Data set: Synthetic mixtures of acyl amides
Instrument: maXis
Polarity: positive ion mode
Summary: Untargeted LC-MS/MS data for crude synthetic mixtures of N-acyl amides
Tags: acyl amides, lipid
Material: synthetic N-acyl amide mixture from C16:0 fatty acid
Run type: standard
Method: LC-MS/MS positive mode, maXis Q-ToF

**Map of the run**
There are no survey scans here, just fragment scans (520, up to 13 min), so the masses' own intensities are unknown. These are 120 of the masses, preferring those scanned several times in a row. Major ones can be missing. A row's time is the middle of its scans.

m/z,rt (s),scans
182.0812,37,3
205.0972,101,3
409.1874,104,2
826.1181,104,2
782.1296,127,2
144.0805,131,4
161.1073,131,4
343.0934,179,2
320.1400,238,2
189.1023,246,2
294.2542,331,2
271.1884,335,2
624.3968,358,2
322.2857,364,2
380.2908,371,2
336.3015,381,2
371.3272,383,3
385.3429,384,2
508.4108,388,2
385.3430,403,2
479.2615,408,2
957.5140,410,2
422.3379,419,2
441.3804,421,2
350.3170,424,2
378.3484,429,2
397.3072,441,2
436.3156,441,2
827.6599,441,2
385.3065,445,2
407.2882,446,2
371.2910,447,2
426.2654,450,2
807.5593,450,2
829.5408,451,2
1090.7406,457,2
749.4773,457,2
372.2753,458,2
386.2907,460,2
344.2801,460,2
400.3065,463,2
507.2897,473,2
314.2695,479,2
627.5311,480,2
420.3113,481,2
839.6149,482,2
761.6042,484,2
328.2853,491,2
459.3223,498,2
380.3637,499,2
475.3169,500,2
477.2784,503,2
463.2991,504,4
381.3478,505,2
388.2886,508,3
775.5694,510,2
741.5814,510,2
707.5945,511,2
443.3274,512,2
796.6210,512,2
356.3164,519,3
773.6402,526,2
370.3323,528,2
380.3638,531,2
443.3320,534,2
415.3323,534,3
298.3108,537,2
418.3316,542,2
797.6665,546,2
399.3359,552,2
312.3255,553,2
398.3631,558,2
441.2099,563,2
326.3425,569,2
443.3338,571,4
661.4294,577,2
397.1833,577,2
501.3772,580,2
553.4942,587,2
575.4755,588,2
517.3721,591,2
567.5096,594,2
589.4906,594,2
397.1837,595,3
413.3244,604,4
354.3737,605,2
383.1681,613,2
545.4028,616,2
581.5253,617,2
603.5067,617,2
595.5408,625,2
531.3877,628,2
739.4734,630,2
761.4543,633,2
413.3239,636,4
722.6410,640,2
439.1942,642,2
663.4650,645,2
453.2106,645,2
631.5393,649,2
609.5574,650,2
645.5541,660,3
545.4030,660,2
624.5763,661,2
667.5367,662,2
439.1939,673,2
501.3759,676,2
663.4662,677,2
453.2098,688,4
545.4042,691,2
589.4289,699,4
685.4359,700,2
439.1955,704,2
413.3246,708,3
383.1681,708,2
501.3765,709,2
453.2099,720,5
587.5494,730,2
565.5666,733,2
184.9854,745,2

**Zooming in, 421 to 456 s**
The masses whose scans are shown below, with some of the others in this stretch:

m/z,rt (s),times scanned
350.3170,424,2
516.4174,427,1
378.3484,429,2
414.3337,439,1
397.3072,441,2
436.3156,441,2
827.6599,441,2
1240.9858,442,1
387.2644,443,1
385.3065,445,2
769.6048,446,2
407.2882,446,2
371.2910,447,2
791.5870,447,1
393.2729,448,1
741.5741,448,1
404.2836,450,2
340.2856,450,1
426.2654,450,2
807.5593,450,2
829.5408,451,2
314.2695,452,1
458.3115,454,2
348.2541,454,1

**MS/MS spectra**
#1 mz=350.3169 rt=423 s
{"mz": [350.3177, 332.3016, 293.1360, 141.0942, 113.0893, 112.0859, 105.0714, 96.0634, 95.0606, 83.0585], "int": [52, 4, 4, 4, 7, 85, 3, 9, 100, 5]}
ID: Ion C21H40N3O+, likely [M+H]+ of C21H39N3O; structure open. (p = 0.99). Likely class: Fatty Acyls.
Fragment ions:
95.0606 C5H7N2+
112.0859 C5H10N3+
350.3177 C21H40N3O+ (precursor)

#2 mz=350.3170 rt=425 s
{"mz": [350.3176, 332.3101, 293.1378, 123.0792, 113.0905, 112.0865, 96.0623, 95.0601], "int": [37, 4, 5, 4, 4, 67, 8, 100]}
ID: Ion C21H40N3O+, likely [M+H]+ of C21H39N3O; structure open. (p = 0.99). Likely class: Fatty Acyls.
Fragment ions:
95.0601 C5H7N2+
112.0865 C5H10N3+
350.3176 C21H40N3O+ (precursor)

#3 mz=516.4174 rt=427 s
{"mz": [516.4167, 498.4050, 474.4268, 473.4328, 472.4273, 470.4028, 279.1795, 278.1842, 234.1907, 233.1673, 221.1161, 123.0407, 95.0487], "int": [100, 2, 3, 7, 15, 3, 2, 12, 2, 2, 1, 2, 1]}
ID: Losses from the precursor: H2O to 498.4050, CO2 to 472.4273. By mass alone: 95.0487 C6H7O+.

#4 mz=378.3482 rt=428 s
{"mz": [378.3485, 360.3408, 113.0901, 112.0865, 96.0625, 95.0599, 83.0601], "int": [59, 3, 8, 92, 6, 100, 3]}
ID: Ion C23H44N3O+, likely [M+H]+ of C23H43N3O; structure open. (p = 0.99). Likely class: Fatty Acyls.
Chance of each structure for C23H43N3O [M+H]+:
0.27 histamine-C18:0, CCCCCCCCCCCCCCCCCC(=O)NCCc1ncc[nH]1
0.73 something else
Fragment ions:
95.0599 C5H7N2+
112.0865 C5H10N3+
378.3485 C23H44N3O+ (precursor)

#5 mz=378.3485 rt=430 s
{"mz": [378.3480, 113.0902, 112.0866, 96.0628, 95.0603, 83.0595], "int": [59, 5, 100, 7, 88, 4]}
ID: Ion C23H44N3O+, likely [M+H]+ of C23H43N3O; structure open. (p = 0.99).
Chance of each structure for C23H43N3O [M+H]+:
0.27 histamine-C18:0, CCCCCCCCCCCCCCCCCC(=O)NCCc1ncc[nH]1
0.73 something else
Fragment ions:
95.0603 C5H7N2+
112.0866 C5H10N3+
378.3480 C23H44N3O+ (precursor)

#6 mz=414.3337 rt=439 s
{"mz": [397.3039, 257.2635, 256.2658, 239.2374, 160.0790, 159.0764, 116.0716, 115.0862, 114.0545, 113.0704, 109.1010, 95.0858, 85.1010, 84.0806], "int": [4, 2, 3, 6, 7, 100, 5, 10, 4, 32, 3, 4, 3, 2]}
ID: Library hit: Citrulline-C16:0; C22H43N3O4; [M+H]+; CCCCCCCCCCCCCCCC(=O)NC(CCCNC(N)=O)C(=O)O. Chain isomers are possible.
Fragment ions:
85.1010 C6H13+
95.0858 C7H11+
109.1010 C8H13+
113.0704 C5H9N2O+
114.0545 C5H8NO2+
115.0862 C5H11N2O+
159.0764 C6H11N2O3+
397.3039 C22H41N2O4+ (loss of NH3)

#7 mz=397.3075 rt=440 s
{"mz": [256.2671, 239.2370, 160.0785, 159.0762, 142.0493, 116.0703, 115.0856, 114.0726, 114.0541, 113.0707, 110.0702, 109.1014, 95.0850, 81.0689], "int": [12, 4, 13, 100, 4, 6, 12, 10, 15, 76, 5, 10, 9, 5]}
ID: Elutes with scan 6, and together they fit one molecule, C22H43N3O4, as [M+H]+ there and [M+H-NH3]+ here. The ion is then C22H41N2O4+.
Fragment ions:
81.0689 C6H9+
95.0850 C7H11+
109.1014 C8H13+
113.0707 C5H9N2O+
114.0541 C5H8NO2+
142.0493 C6H8NO3+
159.0762 C6H11N2O3+
239.2370 C16H31O+

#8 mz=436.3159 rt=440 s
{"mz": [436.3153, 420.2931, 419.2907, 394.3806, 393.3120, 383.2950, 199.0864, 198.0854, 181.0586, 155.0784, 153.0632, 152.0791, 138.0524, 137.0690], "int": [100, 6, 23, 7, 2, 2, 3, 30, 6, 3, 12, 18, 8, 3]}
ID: Comes out with scan 6, and the two masses fit one molecule, C22H43N3O4, as [M+H]+ there and [M+Na]+ here. The ion is then C22H43N3NaO4+.
Chance of each structure for C22H43N3O4 [M+Na]+:
0.10 Citrulline-C16:0, CCCCCCCCCCCCCCCC(=O)NC(CCCNC(N)=O)C(=O)O (in silico)
0.90 something else
Fragment ions:
137.0690 C5H10N2NaO+
138.0524 C5H9NNaO2+
152.0791 C5H11N3NaO+
153.0632 C5H10N2NaO2+
155.0784 C5H12N2NaO2+
181.0586 C6H10N2NaO3+
436.3153 C22H43N3NaO4+ (precursor)

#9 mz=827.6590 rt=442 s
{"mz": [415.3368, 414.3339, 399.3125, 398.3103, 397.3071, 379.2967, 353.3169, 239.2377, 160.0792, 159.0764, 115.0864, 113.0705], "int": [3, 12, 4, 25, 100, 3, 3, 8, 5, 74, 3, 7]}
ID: Elutes with scan 6, and together they fit one molecule, C22H43N3O4, as [M+H]+ there and [2M+H]+ here. The ion is then C44H87N6O8+.
Fragment ions:
113.0705 C5H9N2O+
159.0764 C6H11N2O3+
397.3071 C23H37N6+

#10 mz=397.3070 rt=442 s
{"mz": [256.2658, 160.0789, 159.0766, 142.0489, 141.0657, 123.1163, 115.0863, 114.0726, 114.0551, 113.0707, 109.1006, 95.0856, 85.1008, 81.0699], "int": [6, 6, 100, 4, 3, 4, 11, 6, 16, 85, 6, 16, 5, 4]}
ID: Elutes with scan 6, and the two masses fit one molecule, C22H43N3O4, as [M+H]+ there and [M+H-NH3]+ here. The ion is then C22H41N2O4+.
Fragment ions:
81.0699 C6H9+
85.1008 C6H13+
95.0856 C7H11+
109.1006 C8H13+
113.0707 C5H9N2O+
114.0551 C5H8NO2+
123.1163 C9H15+
142.0489 C6H8NO3+
159.0766 C6H11N2O3+

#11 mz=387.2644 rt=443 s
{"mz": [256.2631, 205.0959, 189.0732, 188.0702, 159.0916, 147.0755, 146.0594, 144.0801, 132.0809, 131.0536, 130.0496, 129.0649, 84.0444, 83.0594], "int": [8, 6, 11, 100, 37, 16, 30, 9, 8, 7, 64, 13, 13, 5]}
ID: Tentative: N-Lauroyl Tryptophan (C23H34N2O3, [M+H]+), CCCCCCCCCCCC(=O)NC(Cc1c[nH]c2ccccc12)C(=O)O, or a close isomer. Chain, branch and double-bond positions are not determined.
Fragment ions:
132.0809 C9H10N+
144.0801 C10H10N+
146.0594 C9H8NO+
159.0916 C10H11N2+
188.0702 C11H10NO2+
205.0959 C11H13N2O2+

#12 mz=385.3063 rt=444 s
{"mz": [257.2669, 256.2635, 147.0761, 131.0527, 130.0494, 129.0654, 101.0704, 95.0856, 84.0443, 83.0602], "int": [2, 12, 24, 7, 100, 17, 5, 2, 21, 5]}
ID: [M+H]+, C21H40N2O4, CCCCCCCCCCCCCCCC(=O)NC(CCC(N)=O)C(=O)O, Gln-C16:0 [level 2] Chain, branch and double-bond positions are not determined.
Fragment ions:
83.0602 C4H7N2+
84.0443 C4H6NO+
95.0856 C7H11+
101.0704 C4H9N2O+
129.0654 C5H9N2O2+
130.0494 C5H8NO3+
147.0761 C5H11N2O3+
256.2635 C16H34NO+

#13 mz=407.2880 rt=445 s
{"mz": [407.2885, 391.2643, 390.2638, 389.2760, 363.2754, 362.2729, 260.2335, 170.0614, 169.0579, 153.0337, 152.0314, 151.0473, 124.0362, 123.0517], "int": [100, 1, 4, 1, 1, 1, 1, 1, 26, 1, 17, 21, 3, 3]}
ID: Appears at about the same time as scan 12, and together they fit one molecule, C21H40N2O4, as [M+H]+ there and [M+Na]+ here. [M+Na]+ of Gln-C16:0 (C21H40N2O4); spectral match. CCCCCCCCCCCCCCCC(=O)NC(CCC(N)=O)C(=O)O The spectrum does not place double bonds or branches.
Fragment ions:
123.0517 C4H8N2NaO+
124.0362 C4H7NNaO2+
151.0473 C5H8N2NaO2+
152.0314 C5H7NNaO3+
169.0579 C5H10N2NaO3+
407.2885 C21H40N2NaO4+ (precursor)

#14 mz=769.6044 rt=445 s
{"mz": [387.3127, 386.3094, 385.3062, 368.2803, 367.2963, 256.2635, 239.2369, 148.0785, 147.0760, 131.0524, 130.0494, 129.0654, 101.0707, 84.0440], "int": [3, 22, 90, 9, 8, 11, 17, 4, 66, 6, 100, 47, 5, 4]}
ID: Elutes with scan 12, and together they fit one molecule, C21H40N2O4, as [M+H]+ there and [2M+H]+ here. Going by this scan only: Possibly a dimer of the ion at 385.3062. By mass alone: 147.0760 C5H11N2O3+, 130.0494 C5H8NO3+, 129.0654 C5H9N2O2+.

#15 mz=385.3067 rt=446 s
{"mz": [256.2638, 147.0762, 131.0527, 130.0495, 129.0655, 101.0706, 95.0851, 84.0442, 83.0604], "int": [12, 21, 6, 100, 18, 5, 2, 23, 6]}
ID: [M+H]+, C21H40N2O4, CCCCCCCCCCCCCCCC(=O)NC(CCC(N)=O)C(=O)O, Gln-C16:0 [level 2] Branching and double-bond position are not determined by this spectrum.
Fragment ions:
83.0604 C4H7N2+
84.0442 C4H6NO+
95.0851 C7H11+
101.0706 C4H9N2O+
129.0655 C5H9N2O2+
130.0495 C5H8NO3+
147.0762 C5H11N2O3+
256.2638 C16H34NO+

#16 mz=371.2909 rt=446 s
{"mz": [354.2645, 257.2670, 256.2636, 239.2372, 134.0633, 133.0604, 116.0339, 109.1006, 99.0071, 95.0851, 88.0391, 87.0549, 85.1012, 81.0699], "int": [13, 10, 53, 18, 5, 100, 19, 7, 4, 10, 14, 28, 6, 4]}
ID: Level 2: C20H38N2O4 | [M+H]+ | CCCCCCCCCCCCCCCC(=O)NC(CC(N)=O)C(=O)O The spectrum does not place double bonds or branches.
Fragment ions:
81.0699 C6H9+
85.1012 C6H13+
87.0549 C3H7N2O+
88.0391 C3H6NO2+
95.0851 C7H11+
99.0071 C4H3O3+
109.1006 C8H13+
116.0339 C4H6NO3+
133.0604 C4H9N2O3+
239.2372 C16H31O+
256.2636 C16H34NO+
354.2645 C20H36NO4+ (loss of NH3)

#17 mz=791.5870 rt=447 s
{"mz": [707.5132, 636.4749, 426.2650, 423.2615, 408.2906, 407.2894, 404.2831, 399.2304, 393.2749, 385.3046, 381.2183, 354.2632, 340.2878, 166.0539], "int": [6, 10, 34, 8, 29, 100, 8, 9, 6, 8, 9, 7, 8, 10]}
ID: Appears at about the same time as scan 12, and the two masses fit one molecule, C21H40N2O4, as [M+H]+ there and [2M+Na]+ here. Likely Gln-C16:0, CCCCCCCCCCCCCCCC(=O)NC(CCC(N)=O)C(=O)O or a close isomer (C21H40N2O4, [2M+Na]+). Another ion of the same compound would help confirm this. (p = 0.71).
Fragment ions:
354.2632 C20H36NO4+
385.3046 C21H41N2O4+
399.2304 C28H31O2+
426.2650 C29H34N2O+•

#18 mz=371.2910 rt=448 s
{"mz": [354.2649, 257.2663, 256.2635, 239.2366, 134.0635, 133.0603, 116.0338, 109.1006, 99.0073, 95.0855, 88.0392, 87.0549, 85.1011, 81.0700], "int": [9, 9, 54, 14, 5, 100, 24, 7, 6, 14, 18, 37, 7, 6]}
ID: C20H38N2O4, [M+H]+, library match (level 2). SMILES CCCCCCCCCCCCCCCC(=O)NC(CC(N)=O)C(=O)O The spectrum does not place double bonds or branches.
Fragment ions:
81.0700 C6H9+
85.1011 C6H13+
87.0549 C3H7N2O+
88.0392 C3H6NO2+
95.0855 C7H11+
99.0073 C4H3O3+
109.1006 C8H13+
116.0338 C4H6NO3+
133.0603 C4H9N2O3+
239.2366 C16H31O+
256.2635 C16H34NO+

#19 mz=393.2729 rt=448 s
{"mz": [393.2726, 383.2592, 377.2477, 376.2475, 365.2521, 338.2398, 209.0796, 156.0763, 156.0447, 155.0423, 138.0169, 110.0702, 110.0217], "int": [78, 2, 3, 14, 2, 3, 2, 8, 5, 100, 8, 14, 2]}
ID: Elutes with scan 16, and the two masses fit one molecule, C20H38N2O4, as [M+H]+ there and [M+Na]+ here. From this scan alone: Likely 4-amino-2-(hexadecanoylamino)-4-oxobutanoic acid, CCCCCCCCCCCCCCCC(=O)NC(CC(N)=O)C(=O)O or a close isomer (C20H38N2O4, [M+Na]+). (p = 0.84). Likely class: Carboxylic acids and derivatives.
Fragment ions:
155.0423 C4H8N2NaO3+
393.2726 C20H38N2NaO4+ (precursor)

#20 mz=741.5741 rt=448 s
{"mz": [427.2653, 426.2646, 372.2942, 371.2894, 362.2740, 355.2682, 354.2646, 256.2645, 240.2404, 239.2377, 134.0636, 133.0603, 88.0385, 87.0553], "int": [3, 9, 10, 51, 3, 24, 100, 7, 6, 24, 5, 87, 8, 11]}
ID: Elutes with scan 16, and the two masses fit one molecule, C20H38N2O4, as [M+H]+ there and [2M+H]+ here. Going by this scan only: Likely 4-amino-2-(hexadecanoylamino)-4-oxobutanoic acid, CCCCCCCCCCCCCCCC(=O)NC(CC(N)=O)C(=O)O or a close isomer (C20H38N2O4, [2M+H]+). Another ion of the same compound would help confirm this. (p = 0.76).
Fragment ions:
87.0553 C3H7N2O+
88.0385 C3H6NO2+
133.0603 C4H9N2O3+
354.2646 C23H34N2O+•
371.2894 C20H39N2O4+

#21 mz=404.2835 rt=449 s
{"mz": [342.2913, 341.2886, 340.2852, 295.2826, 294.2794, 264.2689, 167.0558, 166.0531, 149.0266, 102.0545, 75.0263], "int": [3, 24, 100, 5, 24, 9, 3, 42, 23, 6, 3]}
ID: Level 3: related to the [M+H]+ ion of Met-C16:0, CCCCCCCCCCCCCCCC(=O)NC(CCSC)C(=O)O, with +O (+15.9949 Da). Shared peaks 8, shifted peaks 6. Likely C21H41NO4S, observed as [M+H]+. The formula is firmer than the structure.
Fragment ions:
102.0545 C4H8NO2+
149.0266 C5H9O3S+
166.0531 C5H12NO3S+
264.2689 C18H34N+
294.2794 C19H36NO+
340.2852 C20H38NO3+ (loss of CH4OS)

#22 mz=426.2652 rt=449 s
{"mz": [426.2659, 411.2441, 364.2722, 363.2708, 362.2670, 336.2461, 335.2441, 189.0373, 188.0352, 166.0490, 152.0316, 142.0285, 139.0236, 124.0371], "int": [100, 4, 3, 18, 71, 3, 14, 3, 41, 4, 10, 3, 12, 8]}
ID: Elutes with scan 21, and the two masses fit one molecule, C21H41NO4S, as [M+H]+ there and [M+Na]+ here. That would make the ion C21H41NNaO4S+.
Chance of each structure for C21H41NO4S [M+Na]+:
0.13 2-(hexadecanoylamino)-4-methylsulfinylbutanoic acid, CCCCCCCCCCCCCCCC(=O)NC(CCS(C)=O)C(=O)O (in silico)
0.87 something else
Fragment ions:
124.0371 C4H7NNaO2+
152.0316 C5H7NNaO3+
188.0352 C5H11NNaO3S+
362.2670 C20H37NNaO3+ (loss of CH4OS)
426.2659 C21H41NNaO4S+ (precursor)

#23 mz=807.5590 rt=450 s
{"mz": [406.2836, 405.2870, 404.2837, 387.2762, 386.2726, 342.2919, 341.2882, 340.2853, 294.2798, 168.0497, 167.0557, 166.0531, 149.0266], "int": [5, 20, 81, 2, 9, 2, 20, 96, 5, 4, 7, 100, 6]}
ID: Comes out with scan 21, and together they fit one molecule, C21H41NO4S, as [M+H]+ there and [2M+H]+ here. The ion is then C42H83N2O8S2+.
Fragment ions:
149.0266 C5H9O3S+
166.0531 C5H12NO3S+
168.0497 C4H10NO6+
340.2853 C23H36N2+•
386.2726 C21H40NO3S+
404.2837 C21H42NO4S+

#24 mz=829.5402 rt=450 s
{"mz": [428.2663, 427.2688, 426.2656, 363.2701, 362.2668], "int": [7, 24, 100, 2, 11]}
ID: Comes out with scan 21, and the two masses fit one molecule, C21H41NO4S, as [M+H]+ there and [2M+Na]+ here. The ion is then C42H82N2NaO8S2+.
Fragment ions:
428.2663 C19H42NO7S+

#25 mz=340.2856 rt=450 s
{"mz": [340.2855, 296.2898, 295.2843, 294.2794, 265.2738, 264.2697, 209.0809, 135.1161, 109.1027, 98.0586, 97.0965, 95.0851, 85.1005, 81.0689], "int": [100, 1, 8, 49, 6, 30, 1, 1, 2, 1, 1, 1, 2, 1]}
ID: Ion formula C20H38NO3+; adduct and structure open. (p = 0.97).
Fragment ions:
85.1005 C6H13+
294.2794 C19H36NO+ (loss of CH2O2)
340.2855 C20H38NO3+ (precursor)

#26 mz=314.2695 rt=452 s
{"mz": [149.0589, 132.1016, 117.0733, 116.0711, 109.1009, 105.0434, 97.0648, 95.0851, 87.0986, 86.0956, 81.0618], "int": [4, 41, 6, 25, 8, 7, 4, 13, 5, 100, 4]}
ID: Ion C18H36NO3+, likely [M+H]+ of C18H35NO3; structure open. (p = 0.94). Likely class: Carboxylic acids and derivatives.
Fragment ions:
86.0956 C5H12N+
95.0851 C7H11+
97.0648 C6H9O+
109.1009 C8H13+
116.0711 C5H10NO2+
132.1016 C6H14NO2+

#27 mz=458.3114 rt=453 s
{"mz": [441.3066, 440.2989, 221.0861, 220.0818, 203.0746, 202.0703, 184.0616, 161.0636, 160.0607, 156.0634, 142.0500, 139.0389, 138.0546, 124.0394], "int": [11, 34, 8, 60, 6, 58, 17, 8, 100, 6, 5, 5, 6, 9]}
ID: Losses from the precursor: H2O to 440.2989. By mass alone: 138.0546 C7H8NO2+, 124.0394 C6H6NO2+.

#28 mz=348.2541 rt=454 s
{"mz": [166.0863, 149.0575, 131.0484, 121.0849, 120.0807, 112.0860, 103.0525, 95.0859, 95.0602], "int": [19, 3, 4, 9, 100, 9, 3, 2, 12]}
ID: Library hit: N-Dodecanoylphenylalanine; C21H33NO3; [M+H]+; CCCCCCCCCCCC(=O)NC(Cc1ccccc1)C(=O)O. Chain, branch and double-bond positions are not determined.
Fragment ions:
95.0859 C7H11+
120.0807 C8H10N+
131.0484 C9H7O+
166.0863 C9H12NO2+

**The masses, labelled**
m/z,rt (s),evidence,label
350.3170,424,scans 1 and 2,probably C21H39N3O [M+H]+
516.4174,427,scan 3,unlabelled
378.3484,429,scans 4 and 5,probably C23H43N3O [M+H]+
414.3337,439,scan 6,"putatively Citrulline-C16:0 or an isomer, C22H43N3O4 [M+H]+"
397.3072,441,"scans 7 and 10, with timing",probably [M+H-NH3]+ of the molecule that gives 414.3337 (putatively Citrulline-C16:0 or an isomer)
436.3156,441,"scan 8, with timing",probably [M+Na]+ of the molecule that gives 414.3337 (putatively Citrulline-C16:0 or an isomer)
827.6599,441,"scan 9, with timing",probably [2M+H]+ of the molecule that gives 414.3337 (putatively Citrulline-C16:0 or an isomer)
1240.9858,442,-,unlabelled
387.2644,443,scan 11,"tentatively N-Lauroyl Tryptophan or an isomer, C23H34N2O3 [M+H]+"
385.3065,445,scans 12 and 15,"putatively Gln-C16:0 or an isomer, C21H40N2O4 [M+H]+"
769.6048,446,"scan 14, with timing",probably [2M+H]+ of the molecule that gives 385.3065 (putatively Gln-C16:0 or an isomer)
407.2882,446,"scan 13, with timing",probably [M+Na]+ of the molecule that gives 385.3065 (putatively Gln-C16:0 or an isomer)
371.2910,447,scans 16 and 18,"putatively CCCCCCCCCCCCCCCC(=O)NC(CC(N)=O)C(=O)O or an isomer, C20H38N2O4 [M+H]+"
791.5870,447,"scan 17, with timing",probably [2M+Na]+ of the molecule that gives 385.3065 (putatively Gln-C16:0 or an isomer)
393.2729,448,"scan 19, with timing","likely 4-amino-2-(hexadecanoylamino)-4-oxobutanoic acid or an isomer, C20H38N2O4 [M+Na]+, though it may just be [M+Na]+ of the molecule that gives 371.2910 (putatively CCCCCCCCCCCCCCCC(=O)NC(CC(N)=O)C(=O)O or an isomer)"
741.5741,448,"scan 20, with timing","likely 4-amino-2-(hexadecanoylamino)-4-oxobutanoic acid or an isomer, C20H38N2O4 [2M+H]+, though it may just be [2M+H]+ of the molecule that gives 371.2910 (putatively CCCCCCCCCCCCCCCC(=O)NC(CC(N)=O)C(=O)O or an isomer)"
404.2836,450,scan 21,probably C21H41NO4S [M+H]+
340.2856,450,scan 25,C20H38NO3+
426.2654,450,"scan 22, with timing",probably [M+Na]+ of the molecule that gives 404.2836 (C21H41NO4S)
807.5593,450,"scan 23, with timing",probably [2M+H]+ of the molecule that gives 404.2836 (C21H41NO4S)
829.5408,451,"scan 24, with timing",probably [2M+Na]+ of the molecule that gives 404.2836 (C21H41NO4S)
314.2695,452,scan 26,probably C18H35NO3 [M+H]+
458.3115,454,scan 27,unlabelled
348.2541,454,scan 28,"putatively N-Dodecanoylphenylalanine or an isomer, C21H33NO3 [M+H]+"

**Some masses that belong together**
- At 439 s, 4 masses probably come from one molecule, putatively Citrulline-C16:0 or an isomer (C22H43N3O4): 414.3337 [M+H]+, 436.3156 [M+Na]+, 827.6599 [2M+H]+ and 397.3072 [M+H-NH3]+.
- At 445 s, 4 masses probably come from one molecule, putatively Gln-C16:0 or an isomer (C21H40N2O4): 385.3065 [M+H]+, 407.2882 [M+Na]+, 769.6048 [2M+H]+ and 791.5870 [2M+Na]+.
- At 450 s, 4 masses probably come from one molecule, C21H41NO4S: 404.2836 [M+H]+, 426.2654 [M+Na]+, 807.5593 [2M+H]+ and 829.5408 [2M+Na]+.